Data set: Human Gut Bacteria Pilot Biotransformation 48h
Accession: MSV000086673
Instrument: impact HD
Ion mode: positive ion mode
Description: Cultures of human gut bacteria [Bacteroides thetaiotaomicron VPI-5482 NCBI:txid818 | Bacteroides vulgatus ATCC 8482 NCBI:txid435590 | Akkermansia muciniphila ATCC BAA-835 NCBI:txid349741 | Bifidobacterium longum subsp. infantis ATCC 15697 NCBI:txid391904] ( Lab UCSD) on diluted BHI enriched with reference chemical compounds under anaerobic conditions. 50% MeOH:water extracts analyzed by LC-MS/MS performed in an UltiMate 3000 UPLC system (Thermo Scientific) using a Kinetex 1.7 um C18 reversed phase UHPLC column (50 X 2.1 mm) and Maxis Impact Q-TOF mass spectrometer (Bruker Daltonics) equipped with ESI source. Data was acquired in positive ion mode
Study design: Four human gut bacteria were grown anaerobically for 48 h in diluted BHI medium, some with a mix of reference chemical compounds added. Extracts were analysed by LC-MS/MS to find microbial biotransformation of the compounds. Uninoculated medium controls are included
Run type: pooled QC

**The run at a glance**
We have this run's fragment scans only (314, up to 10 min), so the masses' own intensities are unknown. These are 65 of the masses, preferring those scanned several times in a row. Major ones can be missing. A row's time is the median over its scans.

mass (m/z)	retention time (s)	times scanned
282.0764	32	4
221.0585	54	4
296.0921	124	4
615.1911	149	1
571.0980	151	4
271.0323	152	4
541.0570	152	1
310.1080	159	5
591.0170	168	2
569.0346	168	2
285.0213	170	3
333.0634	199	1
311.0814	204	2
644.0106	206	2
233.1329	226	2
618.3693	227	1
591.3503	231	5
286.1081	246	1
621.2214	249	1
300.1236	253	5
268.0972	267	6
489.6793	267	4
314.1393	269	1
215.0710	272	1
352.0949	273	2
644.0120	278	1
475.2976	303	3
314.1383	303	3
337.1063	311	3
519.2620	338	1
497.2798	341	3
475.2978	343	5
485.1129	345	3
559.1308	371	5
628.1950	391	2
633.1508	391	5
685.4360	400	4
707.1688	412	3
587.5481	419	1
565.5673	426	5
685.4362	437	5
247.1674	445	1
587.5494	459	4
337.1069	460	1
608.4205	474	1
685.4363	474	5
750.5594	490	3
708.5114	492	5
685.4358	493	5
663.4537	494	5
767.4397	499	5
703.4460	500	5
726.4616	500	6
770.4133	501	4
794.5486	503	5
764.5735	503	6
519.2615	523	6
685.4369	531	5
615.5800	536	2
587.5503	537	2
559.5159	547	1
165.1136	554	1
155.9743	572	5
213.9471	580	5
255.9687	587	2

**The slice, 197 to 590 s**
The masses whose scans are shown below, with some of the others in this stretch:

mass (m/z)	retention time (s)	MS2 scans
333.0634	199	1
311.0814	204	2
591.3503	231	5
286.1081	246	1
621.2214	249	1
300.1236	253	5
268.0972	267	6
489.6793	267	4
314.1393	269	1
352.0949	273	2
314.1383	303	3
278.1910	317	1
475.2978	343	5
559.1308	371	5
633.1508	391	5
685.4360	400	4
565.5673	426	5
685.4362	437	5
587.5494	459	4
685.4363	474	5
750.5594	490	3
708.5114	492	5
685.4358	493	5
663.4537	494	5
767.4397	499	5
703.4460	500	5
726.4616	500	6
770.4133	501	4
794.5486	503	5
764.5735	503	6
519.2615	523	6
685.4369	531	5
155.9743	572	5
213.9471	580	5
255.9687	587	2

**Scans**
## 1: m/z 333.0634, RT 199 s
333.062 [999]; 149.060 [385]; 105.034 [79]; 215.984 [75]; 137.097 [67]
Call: Likely Sulfadimethoxine, COc1cc(NS(=O)(=O)c2ccc(N)cc2)nc(OC)n1 (C12H14N4O4S, [M+Na]+). Estimated probability 0.73. Likely class: Benzene and substituted derivatives. Another ion of the same compound would help confirm this.

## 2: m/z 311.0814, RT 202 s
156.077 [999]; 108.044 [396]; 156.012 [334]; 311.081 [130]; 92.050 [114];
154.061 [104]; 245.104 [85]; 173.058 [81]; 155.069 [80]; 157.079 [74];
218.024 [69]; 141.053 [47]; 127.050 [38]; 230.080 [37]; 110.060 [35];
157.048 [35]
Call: Comes out with scan 1, and the two masses fit one molecule, C12H14N4O4S, as [M+Na]+ there and [M+H]+ here. Likely Sulfadimethoxine, COc1cc(NS(=O)(=O)c2ccc(N)cc2)nc(OC)n1 (C12H14N4O4S, [M+H]+). Estimated probability 0.79. Likely class: Benzene and substituted derivatives.
Chance of each structure for C12H14N4O4S [M+H]+: 79% Sulfadimethoxine, COc1cc(NS(=O)(=O)c2ccc(N)cc2)nc(OC)n1; 9% sulphamoprine, COc1cc(OC)nc(NS(=O)(=O)c2ccc(N)cc2)n1; 5% Sulfadoxine, COc1ncnc(NS(=O)(=O)c2ccc(N)cc2)c1OC; 7% not listed

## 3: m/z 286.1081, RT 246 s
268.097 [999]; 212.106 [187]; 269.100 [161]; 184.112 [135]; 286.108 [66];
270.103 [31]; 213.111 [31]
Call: Fragment formulas: 268.097 C16H14NO3+, 212.106 C14H14NO+, 184.112 C13H14N+. Likely Coumarin 343, O=C(O)c1cc2cc3c4c(c2oc1=O)CCCN4CCC3 (C16H15NO4, [M+H]+). Estimated probability 0.82. Likely class: Coumarins and derivatives.
Chance of each structure for C16H15NO4 [M+H]+: 82% Coumarin 343, O=C(O)c1cc2cc3c4c(c2oc1=O)CCCN4CCC3; 18% not listed

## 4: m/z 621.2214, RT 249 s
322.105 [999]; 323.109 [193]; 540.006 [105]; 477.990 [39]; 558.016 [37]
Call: Ion formula probably C34H34N2NaO8+. Estimated probability 0.81.

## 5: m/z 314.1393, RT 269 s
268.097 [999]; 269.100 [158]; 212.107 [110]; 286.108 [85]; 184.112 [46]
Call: Assigned product ions: 286.108 C16H16NO4+, 268.097 C16H14NO3+, 212.107 C14H14NO+, 184.112 C13H14N+. [M+H]+ of C18H19NO4; probably Coumarin 314, CCOC(=O)c1cc2cc3c4c(c2oc1=O)CCCN4CCC3 or a near isomer. Estimated probability 0.80. Likely class: Coumarins and derivatives.
Chance of each structure for C18H19NO4 [M+H]+: 46% Coumarin 314, CCOC(=O)c1cc2cc3c4c(c2oc1=O)CCCN4CCC3; 54% not listed

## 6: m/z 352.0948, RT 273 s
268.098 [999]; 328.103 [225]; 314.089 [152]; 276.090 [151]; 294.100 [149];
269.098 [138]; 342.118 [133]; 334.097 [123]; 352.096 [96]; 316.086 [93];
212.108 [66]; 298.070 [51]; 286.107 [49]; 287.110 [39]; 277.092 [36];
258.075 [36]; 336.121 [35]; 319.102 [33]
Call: Appears at about the same time as scan 5, and the two masses fit one molecule, C18H19NO4, as [M+H]+ there and [M+K]+ here. Fragments: 286.107 C16H16NO4+, 268.098 C16H14NO3+, 212.108 C14H14NO+. Likely Coumarin 314, CCOC(=O)c1cc2cc3c4c(c2oc1=O)CCCN4CCC3 (C18H19NO4, [M+K]+).

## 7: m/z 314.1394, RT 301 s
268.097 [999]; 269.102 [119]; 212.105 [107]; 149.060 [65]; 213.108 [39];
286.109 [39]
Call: Peaks explained: 268.097 C16H14NO3+, 149.060 C9H9O2+. Likely Coumarin 314, CCOC(=O)c1cc2cc3c4c(c2oc1=O)CCCN4CCC3 (C18H19NO4, [M+H]+). Estimated probability 0.77. Likely class: Coumarins and derivatives.
Chance of each structure for C18H19NO4 [M+H]+: 77% Coumarin 314, CCOC(=O)c1cc2cc3c4c(c2oc1=O)CCCN4CCC3; 23% not listed

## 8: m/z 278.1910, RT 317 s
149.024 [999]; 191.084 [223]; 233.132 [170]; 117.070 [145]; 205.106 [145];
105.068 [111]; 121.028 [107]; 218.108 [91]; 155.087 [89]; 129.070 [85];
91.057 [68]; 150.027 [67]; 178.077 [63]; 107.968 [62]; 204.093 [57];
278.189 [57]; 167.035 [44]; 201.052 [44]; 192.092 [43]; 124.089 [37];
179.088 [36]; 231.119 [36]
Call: The ion is C20H24N+. A better scan would help confirm this. Some main peaks are unassigned, so the spectrum may be mixed.

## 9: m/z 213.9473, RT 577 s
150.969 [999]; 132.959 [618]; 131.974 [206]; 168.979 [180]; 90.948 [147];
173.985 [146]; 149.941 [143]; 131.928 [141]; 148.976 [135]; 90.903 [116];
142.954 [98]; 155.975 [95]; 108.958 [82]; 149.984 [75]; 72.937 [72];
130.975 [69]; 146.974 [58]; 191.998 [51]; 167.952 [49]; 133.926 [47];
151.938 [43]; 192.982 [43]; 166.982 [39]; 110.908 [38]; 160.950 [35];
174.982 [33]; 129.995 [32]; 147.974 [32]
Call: Likely inorganic or metal-containing ion. Estimated probability 0.80.

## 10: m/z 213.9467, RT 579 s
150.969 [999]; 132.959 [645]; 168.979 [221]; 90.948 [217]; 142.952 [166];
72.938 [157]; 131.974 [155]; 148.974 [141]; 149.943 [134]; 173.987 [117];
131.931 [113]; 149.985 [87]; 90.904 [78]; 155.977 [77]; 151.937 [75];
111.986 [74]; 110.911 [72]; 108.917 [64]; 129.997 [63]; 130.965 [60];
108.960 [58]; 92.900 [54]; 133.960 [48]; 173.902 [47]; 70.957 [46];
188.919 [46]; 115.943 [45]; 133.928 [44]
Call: Likely inorganic or metal-containing ion. Estimated probability 0.80.

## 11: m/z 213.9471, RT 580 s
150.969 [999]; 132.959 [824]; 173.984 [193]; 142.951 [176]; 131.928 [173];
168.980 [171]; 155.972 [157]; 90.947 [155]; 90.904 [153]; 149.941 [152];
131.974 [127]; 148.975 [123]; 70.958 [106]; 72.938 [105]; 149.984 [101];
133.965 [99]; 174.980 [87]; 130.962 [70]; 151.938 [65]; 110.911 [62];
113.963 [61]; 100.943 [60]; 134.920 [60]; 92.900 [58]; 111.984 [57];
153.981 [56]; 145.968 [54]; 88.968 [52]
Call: Likely inorganic or metal-containing ion. Estimated probability 0.80.

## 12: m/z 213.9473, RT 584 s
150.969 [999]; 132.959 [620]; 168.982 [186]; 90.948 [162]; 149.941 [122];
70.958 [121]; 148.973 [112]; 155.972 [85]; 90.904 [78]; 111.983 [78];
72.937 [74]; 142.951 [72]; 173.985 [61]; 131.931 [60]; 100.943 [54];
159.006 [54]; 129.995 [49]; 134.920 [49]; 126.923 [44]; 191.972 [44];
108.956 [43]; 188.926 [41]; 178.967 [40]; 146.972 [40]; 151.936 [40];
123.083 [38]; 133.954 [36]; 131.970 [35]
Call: Likely inorganic or metal-containing ion. Estimated probability 0.80.

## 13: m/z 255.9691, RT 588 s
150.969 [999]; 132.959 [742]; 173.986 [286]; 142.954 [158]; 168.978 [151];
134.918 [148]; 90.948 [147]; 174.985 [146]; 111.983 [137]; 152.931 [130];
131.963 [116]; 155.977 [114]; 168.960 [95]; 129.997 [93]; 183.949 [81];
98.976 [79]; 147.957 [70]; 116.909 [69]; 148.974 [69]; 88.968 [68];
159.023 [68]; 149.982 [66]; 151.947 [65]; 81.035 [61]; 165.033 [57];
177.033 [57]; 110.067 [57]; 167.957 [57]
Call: Likely inorganic or metal-containing ion. Estimated probability 0.80.

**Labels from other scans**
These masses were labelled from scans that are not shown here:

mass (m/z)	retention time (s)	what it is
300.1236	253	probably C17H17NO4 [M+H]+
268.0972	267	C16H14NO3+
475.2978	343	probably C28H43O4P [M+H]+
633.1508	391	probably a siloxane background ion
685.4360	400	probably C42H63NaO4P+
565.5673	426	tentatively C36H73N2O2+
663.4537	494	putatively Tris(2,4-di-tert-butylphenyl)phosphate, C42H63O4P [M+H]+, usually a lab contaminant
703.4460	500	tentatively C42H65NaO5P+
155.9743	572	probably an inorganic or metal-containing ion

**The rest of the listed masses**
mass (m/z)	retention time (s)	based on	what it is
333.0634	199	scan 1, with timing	probably [M+Na]+ of the molecule that gives 311.0814 (likely Sulfadimethoxine), often an added standard
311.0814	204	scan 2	likely Sulfadimethoxine, C12H14N4O4S [M+H]+, often an added standard
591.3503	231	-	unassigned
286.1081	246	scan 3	likely Coumarin 343, C16H15NO4 [M+H]+, usually a lab contaminant
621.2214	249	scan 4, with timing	probably [2M+Na]+ of the molecule that gives 300.1236 (C17H17NO4)
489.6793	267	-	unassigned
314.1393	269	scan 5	likely Coumarin 314 or an isomer, C18H19NO4 [M+H]+, usually a lab contaminant
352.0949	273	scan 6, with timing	probably [M+K]+ of the molecule that gives 314.1393 (likely Coumarin 314 or an isomer), usually a lab contaminant
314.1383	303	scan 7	likely Coumarin 314, C18H19NO4 [M+H]+, usually a lab contaminant
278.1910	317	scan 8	probably C20H24N+ (the spectrum may be mixed)
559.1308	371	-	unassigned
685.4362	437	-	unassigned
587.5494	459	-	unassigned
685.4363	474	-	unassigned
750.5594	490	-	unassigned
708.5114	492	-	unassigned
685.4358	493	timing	probably [M+Na]+ of the molecule that gives 663.4537 (putatively Tris(2,4-di-tert-butylphenyl)phosphate), usually a lab contaminant
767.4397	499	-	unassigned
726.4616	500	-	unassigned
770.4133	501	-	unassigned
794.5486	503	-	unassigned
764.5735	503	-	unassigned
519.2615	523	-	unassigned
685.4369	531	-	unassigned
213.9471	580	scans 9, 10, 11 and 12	probably an inorganic or metal-containing ion
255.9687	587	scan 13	probably an inorganic or metal-containing ion

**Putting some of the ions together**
- At 204 s, 2 masses probably come from one molecule, likely Sulfadimethoxine (C12H14N4O4S), often an added standard: 311.0814 [M+H]+ and 333.0634 [M+Na]+.
- At 253 s, 2 masses probably come from one molecule, C17H17NO4: 300.1236 [M+H]+ and 621.2214 [2M+Na]+.
- At 269 s, 2 masses probably come from one molecule, likely Coumarin 314 or an isomer (C18H19NO4), usually a lab contaminant: 314.1393 [M+H]+ and 352.0949 [M+K]+.
- At 494 s, 2 masses probably come from one molecule, putatively Tris(2,4-di-tert-butylphenyl)phosphate (C42H63O4P), usually a lab contaminant: 663.4537 [M+H]+ and 685.4358 [M+Na]+.